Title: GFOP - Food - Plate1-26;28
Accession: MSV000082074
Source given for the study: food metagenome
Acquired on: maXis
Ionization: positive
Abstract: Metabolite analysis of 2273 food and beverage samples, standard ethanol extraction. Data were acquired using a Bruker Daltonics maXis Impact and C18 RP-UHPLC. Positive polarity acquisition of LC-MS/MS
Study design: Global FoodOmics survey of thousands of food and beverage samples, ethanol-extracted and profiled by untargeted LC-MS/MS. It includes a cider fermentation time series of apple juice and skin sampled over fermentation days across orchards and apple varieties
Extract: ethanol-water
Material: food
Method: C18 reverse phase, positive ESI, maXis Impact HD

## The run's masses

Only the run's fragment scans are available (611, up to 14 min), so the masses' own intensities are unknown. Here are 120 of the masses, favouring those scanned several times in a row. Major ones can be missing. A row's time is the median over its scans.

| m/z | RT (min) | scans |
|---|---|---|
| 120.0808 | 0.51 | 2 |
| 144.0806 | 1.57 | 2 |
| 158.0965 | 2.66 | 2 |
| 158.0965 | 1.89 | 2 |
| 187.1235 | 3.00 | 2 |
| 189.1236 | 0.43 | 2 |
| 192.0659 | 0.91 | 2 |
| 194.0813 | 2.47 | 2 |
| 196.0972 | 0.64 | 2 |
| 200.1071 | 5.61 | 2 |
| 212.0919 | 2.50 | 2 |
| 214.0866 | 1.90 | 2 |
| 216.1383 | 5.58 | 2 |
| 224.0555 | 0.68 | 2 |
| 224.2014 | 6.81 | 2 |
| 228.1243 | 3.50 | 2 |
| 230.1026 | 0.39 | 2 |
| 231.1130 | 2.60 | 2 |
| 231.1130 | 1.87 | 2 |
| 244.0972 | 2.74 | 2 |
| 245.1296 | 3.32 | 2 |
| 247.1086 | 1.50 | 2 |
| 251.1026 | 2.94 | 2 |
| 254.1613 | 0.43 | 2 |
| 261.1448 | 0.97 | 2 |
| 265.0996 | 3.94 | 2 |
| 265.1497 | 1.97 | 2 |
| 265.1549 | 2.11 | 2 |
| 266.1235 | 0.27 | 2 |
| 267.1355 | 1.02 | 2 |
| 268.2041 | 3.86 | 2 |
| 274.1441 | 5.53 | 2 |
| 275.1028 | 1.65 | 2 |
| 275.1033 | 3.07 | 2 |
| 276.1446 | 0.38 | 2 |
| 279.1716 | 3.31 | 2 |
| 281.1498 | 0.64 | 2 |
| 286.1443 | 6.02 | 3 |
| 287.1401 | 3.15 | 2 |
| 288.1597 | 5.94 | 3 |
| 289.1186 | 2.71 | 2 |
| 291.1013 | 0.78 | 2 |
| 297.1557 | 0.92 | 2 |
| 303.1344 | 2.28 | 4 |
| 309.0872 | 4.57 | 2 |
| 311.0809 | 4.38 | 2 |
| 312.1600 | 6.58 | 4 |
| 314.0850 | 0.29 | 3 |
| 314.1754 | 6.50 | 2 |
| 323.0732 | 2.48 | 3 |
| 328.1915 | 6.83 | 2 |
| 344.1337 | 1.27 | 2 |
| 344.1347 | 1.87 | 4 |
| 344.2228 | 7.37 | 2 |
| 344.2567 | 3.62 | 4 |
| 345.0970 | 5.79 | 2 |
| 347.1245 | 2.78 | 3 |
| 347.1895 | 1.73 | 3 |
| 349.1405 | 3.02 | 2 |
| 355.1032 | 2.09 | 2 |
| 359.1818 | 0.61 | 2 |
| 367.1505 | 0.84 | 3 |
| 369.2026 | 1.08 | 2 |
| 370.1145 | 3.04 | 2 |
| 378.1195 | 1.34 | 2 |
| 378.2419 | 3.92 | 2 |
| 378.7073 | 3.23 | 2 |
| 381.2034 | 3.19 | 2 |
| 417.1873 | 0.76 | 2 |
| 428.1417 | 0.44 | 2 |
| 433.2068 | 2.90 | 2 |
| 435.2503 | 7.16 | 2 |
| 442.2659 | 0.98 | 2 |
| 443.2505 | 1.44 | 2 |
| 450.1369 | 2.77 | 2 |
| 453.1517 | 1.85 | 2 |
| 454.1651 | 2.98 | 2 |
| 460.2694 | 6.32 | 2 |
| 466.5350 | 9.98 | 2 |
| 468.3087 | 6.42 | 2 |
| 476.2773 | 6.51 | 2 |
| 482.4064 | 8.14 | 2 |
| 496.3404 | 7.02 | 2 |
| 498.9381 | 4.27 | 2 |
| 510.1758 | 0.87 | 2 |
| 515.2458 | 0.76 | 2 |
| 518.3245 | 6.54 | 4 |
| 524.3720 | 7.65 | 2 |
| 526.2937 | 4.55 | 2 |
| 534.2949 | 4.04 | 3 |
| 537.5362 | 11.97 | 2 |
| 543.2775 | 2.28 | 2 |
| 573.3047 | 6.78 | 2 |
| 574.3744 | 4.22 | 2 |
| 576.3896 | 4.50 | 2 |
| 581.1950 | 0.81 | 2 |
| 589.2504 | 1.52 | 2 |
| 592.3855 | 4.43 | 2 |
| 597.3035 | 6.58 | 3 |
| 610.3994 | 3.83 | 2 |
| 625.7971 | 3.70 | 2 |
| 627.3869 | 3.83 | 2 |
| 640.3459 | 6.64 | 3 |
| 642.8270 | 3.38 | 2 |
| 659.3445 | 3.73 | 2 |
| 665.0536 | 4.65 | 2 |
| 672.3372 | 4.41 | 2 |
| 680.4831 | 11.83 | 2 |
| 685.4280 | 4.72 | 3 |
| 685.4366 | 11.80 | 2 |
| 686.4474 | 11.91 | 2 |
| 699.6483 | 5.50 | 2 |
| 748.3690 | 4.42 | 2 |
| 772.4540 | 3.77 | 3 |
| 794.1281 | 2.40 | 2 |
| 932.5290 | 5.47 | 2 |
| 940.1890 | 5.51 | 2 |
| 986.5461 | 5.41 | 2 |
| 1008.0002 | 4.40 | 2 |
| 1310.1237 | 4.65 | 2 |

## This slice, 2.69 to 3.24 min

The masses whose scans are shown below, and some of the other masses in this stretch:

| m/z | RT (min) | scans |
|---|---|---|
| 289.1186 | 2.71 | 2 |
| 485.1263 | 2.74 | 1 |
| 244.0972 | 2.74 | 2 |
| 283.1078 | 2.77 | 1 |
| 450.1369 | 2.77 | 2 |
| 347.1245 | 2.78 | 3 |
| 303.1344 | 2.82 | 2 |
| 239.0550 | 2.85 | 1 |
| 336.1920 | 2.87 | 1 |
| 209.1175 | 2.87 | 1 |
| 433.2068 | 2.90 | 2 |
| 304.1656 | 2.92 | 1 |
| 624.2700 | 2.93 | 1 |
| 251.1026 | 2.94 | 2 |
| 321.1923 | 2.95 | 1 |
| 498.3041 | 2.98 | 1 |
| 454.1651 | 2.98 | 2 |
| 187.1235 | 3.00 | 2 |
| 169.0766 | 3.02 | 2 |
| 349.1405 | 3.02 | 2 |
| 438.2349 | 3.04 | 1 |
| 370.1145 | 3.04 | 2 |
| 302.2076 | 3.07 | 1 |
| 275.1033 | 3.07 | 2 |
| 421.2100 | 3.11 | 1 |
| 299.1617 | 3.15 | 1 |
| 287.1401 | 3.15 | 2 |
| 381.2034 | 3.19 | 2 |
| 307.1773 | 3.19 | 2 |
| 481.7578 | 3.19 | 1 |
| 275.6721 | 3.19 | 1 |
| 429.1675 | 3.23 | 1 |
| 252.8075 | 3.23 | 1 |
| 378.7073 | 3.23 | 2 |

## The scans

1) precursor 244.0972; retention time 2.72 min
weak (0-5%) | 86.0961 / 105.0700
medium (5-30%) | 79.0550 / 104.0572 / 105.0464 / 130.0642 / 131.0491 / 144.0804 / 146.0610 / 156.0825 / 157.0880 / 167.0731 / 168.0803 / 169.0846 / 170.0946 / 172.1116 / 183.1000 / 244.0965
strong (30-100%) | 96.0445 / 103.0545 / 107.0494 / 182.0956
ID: Likely formula C14H13NO3 ([M+H]+, ion C14H14NO3+).
Fragment ions:
  79.0550 C6H7+ (loss of C8H7NO3)
  96.0445 C5H6NO+ (loss of C9H8O2)
  103.0545 C8H7+ (loss of C6H7NO3)
  105.0700 C8H9+ (loss of C6H5NO3)
  107.0494 C7H7O+ (loss of C7H7NO2)
  130.0642 C9H8N+ (loss of C5H6O3)
  131.0491 C9H7O+ (loss of C5H7NO2)
  144.0804 C10H10N+ (loss of C4H4O3)
  146.0610 C9H8NO+ (loss of C5H6O2)
  157.0880 C11H11N+•
  167.0731 C12H9N+•
  168.0803 C12H10N+ (loss of C2H4O3)
  172.1116 C12H14N+ (loss of C2O3)
  182.0956 C13H12N+ (loss of CH2O3)
  244.0965 C14H14NO3+ precursor
Candidates, with the chance of each:
  3-phenyl-2-pyridin-2-yloxypropanoic acid, O=C(O)C(Cc1ccccc1)Oc1ccccn1 as [M+H]+ 0.15
  2-(2-formylpyrrol-1-yl)-3-phenylpropanoic acid, O=Cc1cccn1C(Cc1ccccc1)C(=O)O as [M+H]+ 0.06
  2-(3-hydroxypyridin-1-ium-1-yl)-3-phenylpropanoate, O=C(O)C(Cc1ccccc1)[n+]1cccc(O)c1 as [M]+ 0.04
  3-(4-oxo-1-pyridinyl)-2-phenylpropanoic acid, O=C(O)C(Cn1ccc(=O)cc1)c1ccccc1 as [M+H]+ 0.04
  something else 0.71

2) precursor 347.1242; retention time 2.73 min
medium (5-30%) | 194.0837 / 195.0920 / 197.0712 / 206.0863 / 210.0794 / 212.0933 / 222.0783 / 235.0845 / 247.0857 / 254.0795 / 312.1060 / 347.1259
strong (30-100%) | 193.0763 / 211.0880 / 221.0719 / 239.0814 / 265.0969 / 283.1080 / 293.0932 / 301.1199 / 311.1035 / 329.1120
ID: Likely formula C17H18N2O6 ([M+H]+, ion C17H19N2O6+).
Fragment ions:
  193.0763 C13H9N2+ (loss of C4H10O6)
  194.0837 C13H10N2+•
  195.0920 C13H11N2+ (loss of C4H8O6)
  197.0712 C12H9N2O+ (loss of C5H10O5)
  210.0794 C13H10N2O+•
  221.0719 C14H9N2O+
  222.0783 C14H10N2O+•
  235.0845 C12H13NO4+•
  239.0814 C14H11N2O2+ (loss of C3H8O4)
  247.0857 C16H11N2O+
  254.0795 C12H14O6+•
  265.0969 C16H13N2O2+
  283.1080 C16H15N2O3+ (loss of CH2O2 + H2O)
  293.0932 C17H13N2O3+ (loss of 3 H2O)
  311.1035 C17H15N2O4+ (loss of 2 H2O)
  347.1259 C17H19N2O6+ precursor
Candidates for C17H18N2O6 [M+H]+, with the chance of each:
  O=C(O)c1cc2c([nH]c3ccccc32)c(C(O)CC(O)C(O)CO)n1 (in silico) 0.14
  something else 0.86

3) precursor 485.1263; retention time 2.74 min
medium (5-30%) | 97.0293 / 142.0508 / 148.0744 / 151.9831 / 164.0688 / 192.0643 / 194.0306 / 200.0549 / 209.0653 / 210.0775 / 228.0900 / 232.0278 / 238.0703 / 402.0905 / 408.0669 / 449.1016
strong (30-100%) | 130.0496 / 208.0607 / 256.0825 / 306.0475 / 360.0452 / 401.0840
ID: Fragments with one fitting formula: 130.0496 C5H8NO3+. Formula: undetermined. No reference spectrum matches.

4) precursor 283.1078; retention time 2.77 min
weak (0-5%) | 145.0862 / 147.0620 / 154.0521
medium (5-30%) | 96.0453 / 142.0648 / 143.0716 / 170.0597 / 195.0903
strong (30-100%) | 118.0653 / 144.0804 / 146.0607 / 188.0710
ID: Ion formula C16H15N2O3+; adduct and structure open.
Fragment ions:
  96.0453 C5H6NO+ (loss of C11H9NO2)
  118.0653 C8H8N+ (loss of C8H7NO3)
  142.0648 C10H8N+ (loss of C6H7NO3)
  144.0804 C10H10N+ (loss of C6H5NO3)
  146.0607 C9H8NO+ (loss of C7H7NO2)
  170.0597 C11H8NO+ (loss of C5H7NO2)
  188.0710 C11H10NO2+ (loss of C5H5NO)

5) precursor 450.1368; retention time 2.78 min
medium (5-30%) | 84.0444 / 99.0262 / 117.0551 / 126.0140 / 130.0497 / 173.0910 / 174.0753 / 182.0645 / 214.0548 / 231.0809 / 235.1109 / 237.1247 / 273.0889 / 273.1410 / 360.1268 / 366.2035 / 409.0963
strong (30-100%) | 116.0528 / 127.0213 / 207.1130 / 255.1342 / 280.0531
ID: Tentatively CC=CSCC(NC(=O)CCC(N)C(=O)O)C(=O)NC(CS(=O)C=CC)C(=O)O or a related isomer (C17H27N3O7S2, [M+H]+).
Fragment ions:
  84.0444 C4H6NO+
  99.0262 C5H7S+
  116.0528 C5H10NS+
  127.0213 C6H7OS+
  130.0497 C5H8NO3+
  174.0753 C7H12NO4+
  182.0645 C9H12NOS+
  207.1130 C11H15N2O2+
  255.1342 C12H19N2O4+ (loss of C5H9NO3S2)
  409.0963 C14H23N3O7S2+•

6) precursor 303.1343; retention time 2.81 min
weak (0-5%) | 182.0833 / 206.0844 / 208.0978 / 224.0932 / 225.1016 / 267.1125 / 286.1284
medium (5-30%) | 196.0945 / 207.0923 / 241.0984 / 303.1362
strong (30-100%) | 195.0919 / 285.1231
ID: Tentatively Aspergillspin B, OCC(O)C(O)CC(O)c1nccc2c1[nH]c1ccccc12 (C16H18N2O4, [M+H]+).
Fragment ions:
  195.0919 C13H11N2+ (loss of C3H8O4)
  207.0923 C14H11N2+
  225.1016 C14H13N2O+ (loss of C2H6O3)
  267.1125 C16H15N2O2+ (loss of 2 H2O)
  285.1231 C16H17N2O3+ (loss of H2O)
  303.1362 C16H19N2O4+ precursor
Candidates for C16H18N2O4 [M+H]+, with the chance of each:
  Aspergillspin B, OCC(O)C(O)CC(O)c1nccc2c1[nH]c1ccccc12 0.63
  something else 0.37

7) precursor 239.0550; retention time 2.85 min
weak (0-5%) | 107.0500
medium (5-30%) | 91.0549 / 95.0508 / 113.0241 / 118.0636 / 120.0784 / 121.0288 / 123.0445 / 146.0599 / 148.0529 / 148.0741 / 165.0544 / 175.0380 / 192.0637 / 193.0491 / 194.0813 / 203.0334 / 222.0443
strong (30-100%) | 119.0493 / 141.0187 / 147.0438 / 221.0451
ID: Likely formula C11H10O6 ([M+H]+, ion C11H11O6+).
Fragment ions:
  91.0549 C7H7+ (loss of C4H4O6)
  107.0500 C7H7O+ (loss of C4H4O5)
  113.0241 C5H5O3+ (loss of C6H6O3)
  119.0493 C8H7O+ (loss of C3H4O5)
  121.0288 C7H5O2+ (loss of C4H6O4)
  123.0445 C7H7O2+ (loss of C4H4O4)
  141.0187 C6H5O4+ (loss of C5H6O2)
  147.0438 C9H7O2+ (loss of C2H4O4)
  165.0544 C9H9O3+ (loss of C2H2O3)
  193.0491 C10H9O4+ (loss of CH2O2)
  203.0334 C11H7O4+ (loss of 2 H2O)
  221.0451 C11H9O5+ (loss of H2O)

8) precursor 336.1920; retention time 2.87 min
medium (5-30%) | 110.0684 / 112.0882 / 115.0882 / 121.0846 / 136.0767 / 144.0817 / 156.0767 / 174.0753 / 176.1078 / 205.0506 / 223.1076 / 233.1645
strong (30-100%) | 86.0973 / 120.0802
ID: Likely formula C17H25N3O4 ([M+H]+, ion C17H26N3O4+).
Fragment ions:
  86.0973 C5H12N+
  120.0802 C8H10N+
  136.0767 C8H10NO+
  144.0817 C10H10N+ (loss of C7H16N2O4)
  156.0767 C6H10N3O2+ (loss of C11H16O2)
  174.0753 C7H12NO4+ (loss of C10H14N2)
  176.1078 C11H14NO+ (loss of C6H12N2O3)
  205.0506 C11H9O4+ (loss of C6H17N3)
  223.1076 C11H15N2O3+ (loss of C6H11NO)
  233.1645 C14H21N2O+ (loss of C3H5NO3)

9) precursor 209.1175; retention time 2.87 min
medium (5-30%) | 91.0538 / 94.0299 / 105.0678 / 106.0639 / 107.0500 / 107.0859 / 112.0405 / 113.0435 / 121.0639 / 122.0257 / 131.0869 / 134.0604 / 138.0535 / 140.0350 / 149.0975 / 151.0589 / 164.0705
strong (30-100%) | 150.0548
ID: Best ion formula, uncertain: C12H17O3+. Some main peaks are unassigned, so the spectrum may be mixed.

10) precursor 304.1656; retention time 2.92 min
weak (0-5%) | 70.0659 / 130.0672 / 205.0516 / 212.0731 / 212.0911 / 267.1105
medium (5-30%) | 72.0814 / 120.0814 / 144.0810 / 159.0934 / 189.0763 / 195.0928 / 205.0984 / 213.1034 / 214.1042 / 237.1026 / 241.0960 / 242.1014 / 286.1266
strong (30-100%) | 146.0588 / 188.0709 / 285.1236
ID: Ion formula C16H22N3O3+; adduct and structure open. This scan alone may not settle the call.

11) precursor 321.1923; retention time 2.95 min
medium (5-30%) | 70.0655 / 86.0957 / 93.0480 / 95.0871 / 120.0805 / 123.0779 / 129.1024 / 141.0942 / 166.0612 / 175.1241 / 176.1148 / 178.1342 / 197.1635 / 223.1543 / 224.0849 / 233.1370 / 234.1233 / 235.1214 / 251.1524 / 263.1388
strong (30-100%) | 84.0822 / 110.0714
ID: Likely formula C16H24N4O3 ([M+H]+, ion C16H25N4O3+). Class: Cinnamic acids and derivatives. This scan alone may not settle the call.
Fragment ions:
  70.0655 C4H8N+
  86.0957 C5H12N+
  110.0714 C5H8N3+
  120.0805 C8H10N+
  129.1024 C6H13N2O+ (loss of C10H12N2O2)
  166.0612 C7H8N3O2+ (loss of C9H17NO)
  178.1342 C10H16N3+ (loss of C6H9NO3)
  234.1233 C12H16N3O2+ (loss of C4H9NO)
  251.1524 C14H21NO3+•
  263.1388 C14H19N2O3+ (loss of C2H6N2)
Candidates for C16H24N4O3 [M+H]+, with the chance of each:
  CN=C(N)NCCCCNC(=O)C=Cc1ccc(O)c(OC)c1 (in silico) 0.16
  something else 0.84

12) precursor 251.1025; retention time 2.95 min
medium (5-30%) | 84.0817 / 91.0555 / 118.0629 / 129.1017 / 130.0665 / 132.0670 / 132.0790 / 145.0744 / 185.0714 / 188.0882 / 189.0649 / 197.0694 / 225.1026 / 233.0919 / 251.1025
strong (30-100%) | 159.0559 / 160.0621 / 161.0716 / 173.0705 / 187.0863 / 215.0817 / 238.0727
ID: Likely formula C12H14N2O4 ([M+H]+, ion C12H15N2O4+).
Fragment ions:
  84.0817 C5H10N+ (loss of C7H5NO4)
  159.0559 C9H7N2O+ (loss of C3H8O3)
  161.0716 C9H9N2O+ (loss of C3H6O3)
  173.0705 C10H9N2O+ (loss of C2H6O3)
  185.0714 C11H9N2O+
  187.0863 C11H11N2O+ (loss of CH2O2 + H2O)
  197.0694 C9H11NO4+•
  215.0817 C12H11N2O2+ (loss of 2 H2O)
  233.0919 C12H13N2O3+ (loss of H2O)
  251.1025 C12H15N2O4+ precursor
Candidates for C12H14N2O4 [M+H]+, with the chance of each:
  2-(furan-2-yl)-5-(2S,3S,4-trihydroxybutyl)pyrazine, OCC(O)C(O)Cc1cnc(-c2ccco2)cn1 0.18
  2-(furan-2-yl)-6-(2S,3S,4-trihydroxybutyl)pyrazine, OCC(O)C(O)Cc1cncc(-c2ccco2)n1 0.12
  OCC(O)C(O)C(O)c1cnc2ccccc2n1 0.05
  something else 0.65

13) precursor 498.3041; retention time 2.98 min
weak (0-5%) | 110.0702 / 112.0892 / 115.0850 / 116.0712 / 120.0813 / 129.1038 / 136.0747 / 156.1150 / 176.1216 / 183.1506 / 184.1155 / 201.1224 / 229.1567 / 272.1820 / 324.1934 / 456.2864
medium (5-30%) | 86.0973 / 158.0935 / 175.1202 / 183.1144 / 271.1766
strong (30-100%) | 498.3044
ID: Fragments with one fitting formula: 120.0813 C8H10N+, 116.0712 C5H10NO2+. Formula: undetermined. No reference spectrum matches.

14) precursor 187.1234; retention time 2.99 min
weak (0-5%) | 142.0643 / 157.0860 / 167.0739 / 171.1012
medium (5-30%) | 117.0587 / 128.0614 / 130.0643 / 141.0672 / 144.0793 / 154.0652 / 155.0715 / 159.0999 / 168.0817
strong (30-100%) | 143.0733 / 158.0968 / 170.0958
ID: Tentatively Tetrahydroharman, CC1NCCc2c1[nH]c1ccccc21 (C12H14N2, [M+H]+).
Fragment ions:
  130.0643 C9H8N+ (loss of C3H7N)
  142.0643 C10H8N+ (loss of C2H7N)
  143.0733 C10H9N+•
  158.0968 C11H12N+ (loss of CH3N)
  170.0958 C12H12N+ (loss of NH3)
Candidates for C12H14N2 [M+H]+, with the chance of each:
  Tetrahydroharman, CC1NCCc2c1[nH]c1ccccc21 0.63
  1-methyl-2,3,4,5-tetrahydro-1H-pyrido[4,3-b]indole, CC1NCCc2[nH]c3ccccc3c21 0.06
  something else 0.31

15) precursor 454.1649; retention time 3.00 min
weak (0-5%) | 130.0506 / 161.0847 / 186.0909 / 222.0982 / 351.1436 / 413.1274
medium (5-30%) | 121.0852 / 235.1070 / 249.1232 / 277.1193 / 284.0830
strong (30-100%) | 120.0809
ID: Likely formula C20H27N3O7S ([M+H]+, ion C20H28N3O7S+). Class: Carboxylic acids and derivatives.
Fragment ions:
  120.0809 C8H10N+
  130.0506 C5H8NO3+
  186.0909 C12H12NO+
  235.1070 C12H15N2O3+
  249.1232 C13H17N2O3+
  277.1193 C14H17N2O4+ (loss of C6H11NO3S)
  351.1436 C18H23O7+ (loss of C2H5N3S)
Candidates for C20H27N3O7S [M+H]+, with the chance of each:
  C=CC[S+]([O-])CC(NC(=O)C(Cc1ccccc1)NC(=O)CCC(N)C(=O)O)C(=O)O (in silico) 0.16
  something else 0.84

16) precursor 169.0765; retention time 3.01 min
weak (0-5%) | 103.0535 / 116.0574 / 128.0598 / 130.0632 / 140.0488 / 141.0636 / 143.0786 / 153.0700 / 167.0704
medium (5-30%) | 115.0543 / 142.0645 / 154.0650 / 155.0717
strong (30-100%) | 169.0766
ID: Ion formula C11H9N2+; adduct and structure open. This scan alone may not settle the call.

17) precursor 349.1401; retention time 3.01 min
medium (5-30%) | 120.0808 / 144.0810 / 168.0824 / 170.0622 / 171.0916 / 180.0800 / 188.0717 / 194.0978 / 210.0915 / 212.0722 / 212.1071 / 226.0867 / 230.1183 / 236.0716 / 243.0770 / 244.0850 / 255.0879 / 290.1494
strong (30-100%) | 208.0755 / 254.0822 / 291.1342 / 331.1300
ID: Likely formula C17H20N2O6 ([M+H]+, ion C17H21N2O6+).
Fragment ions:
  120.0808 C8H10N+
  144.0810 C10H10N+
  171.0916 C11H11N2+ (loss of C6H10O6)
  180.0800 C13H10N+ (loss of C4H11NO6)
  188.0717 C11H10NO2+ (loss of C6H11NO4)
  208.0755 C14H10NO+
  210.0915 C14H12NO+ (loss of C3H9NO5)
  212.1071 C14H14NO+ (loss of C3H7NO5)
  226.0867 C14H12NO2+ (loss of C3H9NO4)
  230.1183 C14H16NO2+ (loss of C3H5NO4)
  236.0716 C15H10NO2+
  243.0770 C13H11N2O3+ (loss of C4H10O3)
  244.0850 C13H12N2O3+•
  254.0822 C15H12NO3+
  291.1342 C15H19N2O4+ (loss of C2H2O2)
  331.1300 C17H19N2O5+ (loss of H2O)

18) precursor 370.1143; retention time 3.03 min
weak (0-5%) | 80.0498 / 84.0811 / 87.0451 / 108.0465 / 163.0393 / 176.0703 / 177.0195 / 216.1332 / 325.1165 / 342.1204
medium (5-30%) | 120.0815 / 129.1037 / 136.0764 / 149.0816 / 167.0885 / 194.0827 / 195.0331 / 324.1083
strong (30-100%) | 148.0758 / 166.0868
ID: Neutral losses: CH2O2 to 324.1083. Fragments with one fitting formula: 166.0868 C9H12NO2+, 136.0764 C8H10NO+, 120.0815 C8H10N+. Formula: undetermined. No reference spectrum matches.

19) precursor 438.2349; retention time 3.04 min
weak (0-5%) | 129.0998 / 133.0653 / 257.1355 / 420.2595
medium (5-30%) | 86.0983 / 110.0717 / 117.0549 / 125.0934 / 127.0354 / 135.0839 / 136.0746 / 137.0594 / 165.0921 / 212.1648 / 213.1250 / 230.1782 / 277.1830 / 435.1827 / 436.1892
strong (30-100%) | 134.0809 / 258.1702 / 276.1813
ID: Best ion formula, uncertain: C19H36NO10+.
Fragment ions:
  117.0549 C5H9O3+
  133.0653 C9H9O+
  134.0809 C5H12NO3+
  137.0594 C8H9O2+
  165.0921 C10H13O2+
  212.1648 C12H22NO2+
  258.1702 C13H24NO4+ (loss of C6H12O6)
  276.1813 C13H26NO5+ (loss of C6H10O5)

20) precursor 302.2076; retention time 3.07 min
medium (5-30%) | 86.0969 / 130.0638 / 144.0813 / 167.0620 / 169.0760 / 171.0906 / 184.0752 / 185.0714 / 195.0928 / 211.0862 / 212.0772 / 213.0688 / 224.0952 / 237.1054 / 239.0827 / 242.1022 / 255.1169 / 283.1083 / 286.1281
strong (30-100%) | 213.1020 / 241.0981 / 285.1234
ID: Best ion formula, uncertain: C14H28N3O4+. The call may need more than this one scan. Some main peaks are unassigned, so the spectrum may be mixed.

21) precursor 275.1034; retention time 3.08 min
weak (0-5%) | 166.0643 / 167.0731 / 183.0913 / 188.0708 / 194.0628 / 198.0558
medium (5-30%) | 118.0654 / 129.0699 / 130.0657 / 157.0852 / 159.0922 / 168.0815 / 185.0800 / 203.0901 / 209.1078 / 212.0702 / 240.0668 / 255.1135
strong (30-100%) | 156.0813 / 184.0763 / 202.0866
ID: Level 4: C14H14N2O4 | [M+H]+.
Fragment ions:
  118.0654 C8H8N+ (loss of C6H7NO4)
  129.0699 C10H9+ (loss of C4H6N2O4)
  130.0657 C9H8N+ (loss of C5H7NO4)
  156.0813 C11H10N+ (loss of C3H5NO4)
  159.0922 C10H11N2+ (loss of C4H4O4)
  168.0815 C12H10N+ (loss of C2H5NO4)
  183.0913 C12H11N2+ (loss of C2H4O4)
  184.0763 C12H10NO+ (loss of C2H5NO3)
  202.0866 C12H12NO2+ (loss of C2H3NO2)
  212.0702 C13H10NO2+ (loss of CH5NO2)

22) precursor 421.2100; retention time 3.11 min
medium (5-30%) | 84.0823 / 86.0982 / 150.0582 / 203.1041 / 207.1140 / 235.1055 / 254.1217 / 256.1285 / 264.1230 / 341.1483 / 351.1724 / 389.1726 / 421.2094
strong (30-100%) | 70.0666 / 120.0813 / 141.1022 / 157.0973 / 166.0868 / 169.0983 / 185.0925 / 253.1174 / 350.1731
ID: Likely formula C20H28N4O6 ([M+H]+, ion C20H29N4O6+).
Fragment ions:
  120.0813 C8H10N+
  141.1022 C7H13N2O+
  157.0973 C7H13N2O2+
  166.0868 C9H12NO2+
  185.0925 C8H13N2O3+
  253.1174 C12H17N2O4+ (loss of C8H12N2O2)
  256.1285 C11H18N3O4+ (loss of C9H11NO2)
  264.1230 C14H18NO4+ (loss of C6H11N3O2)
  421.2094 C20H29N4O6+ precursor
Candidates for C20H28N4O6 [M+H]+, with the chance of each:
  CC(N)C(=O)N1CCCC1C(=O)NC(CO)C(=O)NC(Cc1ccccc1)C(=O)O (in silico) 0.22
  something else 0.78

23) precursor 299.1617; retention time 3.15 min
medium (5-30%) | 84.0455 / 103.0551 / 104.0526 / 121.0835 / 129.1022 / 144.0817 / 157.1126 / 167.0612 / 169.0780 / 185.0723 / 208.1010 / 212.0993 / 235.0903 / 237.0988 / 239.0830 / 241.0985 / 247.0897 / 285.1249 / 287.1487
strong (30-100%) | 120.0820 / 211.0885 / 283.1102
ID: Fragments with one fitting formula: 129.1022 C6H13N2O+. Formula: undetermined. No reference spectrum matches.

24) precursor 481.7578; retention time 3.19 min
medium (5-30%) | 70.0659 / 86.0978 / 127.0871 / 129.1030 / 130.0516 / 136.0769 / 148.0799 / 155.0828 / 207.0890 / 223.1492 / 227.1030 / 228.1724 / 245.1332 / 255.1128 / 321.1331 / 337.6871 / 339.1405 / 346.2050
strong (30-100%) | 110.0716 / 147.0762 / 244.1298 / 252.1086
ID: Fragments with one fitting formula: 147.0762 C5H11N2O3+, 129.1030 C6H13N2O+, 127.0871 C6H11N2O+, 110.0716 C5H8N3+. Formula: undetermined. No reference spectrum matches.

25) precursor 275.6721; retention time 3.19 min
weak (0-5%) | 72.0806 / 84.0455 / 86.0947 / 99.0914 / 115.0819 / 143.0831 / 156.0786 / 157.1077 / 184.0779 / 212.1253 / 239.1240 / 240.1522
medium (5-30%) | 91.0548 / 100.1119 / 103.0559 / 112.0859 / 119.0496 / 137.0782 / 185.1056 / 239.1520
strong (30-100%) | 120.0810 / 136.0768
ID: Formula: undetermined. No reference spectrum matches.

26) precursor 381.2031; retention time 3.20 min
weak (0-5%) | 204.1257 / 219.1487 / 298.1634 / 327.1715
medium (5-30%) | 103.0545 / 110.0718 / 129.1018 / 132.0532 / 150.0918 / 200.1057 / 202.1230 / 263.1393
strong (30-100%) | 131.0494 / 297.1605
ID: Likely formula C19H28N2O6 ([M+H]+, ion C19H29N2O6+).
Fragment ions:
  103.0545 C8H7+
  129.1018 C6H13N2O+
  131.0494 C9H7O+
  150.0918 C9H12NO+
  202.1230 C13H16NO+ (loss of C6H13NO5)
  263.1393 C14H19N2O3+ (loss of C5H10O3)
  297.1605 C18H21N2O2+
  327.1715 C19H23N2O3+ (loss of 3 H2O)
Candidates for C19H28N2O6 [M+H]+, with the chance of each:
  O=C(C=Cc1ccccc1)NCCCCNCC(=O)C(O)C(O)C(O)CO (in silico) 0.19
  something else 0.81

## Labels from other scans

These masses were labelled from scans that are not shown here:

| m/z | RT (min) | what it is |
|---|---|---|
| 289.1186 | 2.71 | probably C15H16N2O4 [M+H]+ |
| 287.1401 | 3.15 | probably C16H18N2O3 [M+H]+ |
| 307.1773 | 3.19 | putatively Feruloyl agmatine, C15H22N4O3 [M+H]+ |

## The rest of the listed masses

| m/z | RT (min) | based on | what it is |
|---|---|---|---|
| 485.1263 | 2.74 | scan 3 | unassigned |
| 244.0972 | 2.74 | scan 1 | probably C14H13NO3 [M+H]+ |
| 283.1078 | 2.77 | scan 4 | C16H15N2O3+ |
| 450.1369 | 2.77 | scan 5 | tentatively CC=CSCC(NC(=O)CCC(N)C(=O)O)C(=O)NC(CS(=O)C=CC)C(=O)O or an isomer, C17H27N3O7S2 [M+H]+ |
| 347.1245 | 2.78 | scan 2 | probably C17H18N2O6 [M+H]+ |
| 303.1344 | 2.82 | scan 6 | tentatively Aspergillspin B, C16H18N2O4 [M+H]+ |
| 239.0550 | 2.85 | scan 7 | probably C11H10O6 [M+H]+ |
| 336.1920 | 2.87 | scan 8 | probably C17H25N3O4 [M+H]+ |
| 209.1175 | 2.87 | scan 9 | tentatively C12H17O3+ (the spectrum may be mixed) |
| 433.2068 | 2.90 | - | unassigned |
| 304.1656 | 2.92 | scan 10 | probably C16H22N3O3+ |
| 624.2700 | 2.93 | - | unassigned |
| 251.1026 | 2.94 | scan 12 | probably C12H14N2O4 [M+H]+ |
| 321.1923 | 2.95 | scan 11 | probably C16H24N4O3 [M+H]+ |
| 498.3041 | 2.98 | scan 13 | unassigned |
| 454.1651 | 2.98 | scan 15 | probably C20H27N3O7S [M+H]+ |
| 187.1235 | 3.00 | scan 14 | tentatively Tetrahydroharman, C12H14N2 [M+H]+ |
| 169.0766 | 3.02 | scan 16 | probably C11H9N2+ |
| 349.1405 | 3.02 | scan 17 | probably C17H20N2O6 [M+H]+ |
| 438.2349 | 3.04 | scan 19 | tentatively C19H36NO10+ |
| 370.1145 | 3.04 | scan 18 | unassigned |
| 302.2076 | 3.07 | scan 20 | tentatively C14H28N3O4+ (the spectrum may be mixed) |
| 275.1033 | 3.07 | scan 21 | probably C14H14N2O4 [M+H]+ |
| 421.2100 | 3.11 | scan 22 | probably C20H28N4O6 [M+H]+ |
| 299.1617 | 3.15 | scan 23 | unassigned |
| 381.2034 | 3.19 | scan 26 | probably C19H28N2O6 [M+H]+ |
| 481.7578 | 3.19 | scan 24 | unassigned |
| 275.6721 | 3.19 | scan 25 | unassigned |
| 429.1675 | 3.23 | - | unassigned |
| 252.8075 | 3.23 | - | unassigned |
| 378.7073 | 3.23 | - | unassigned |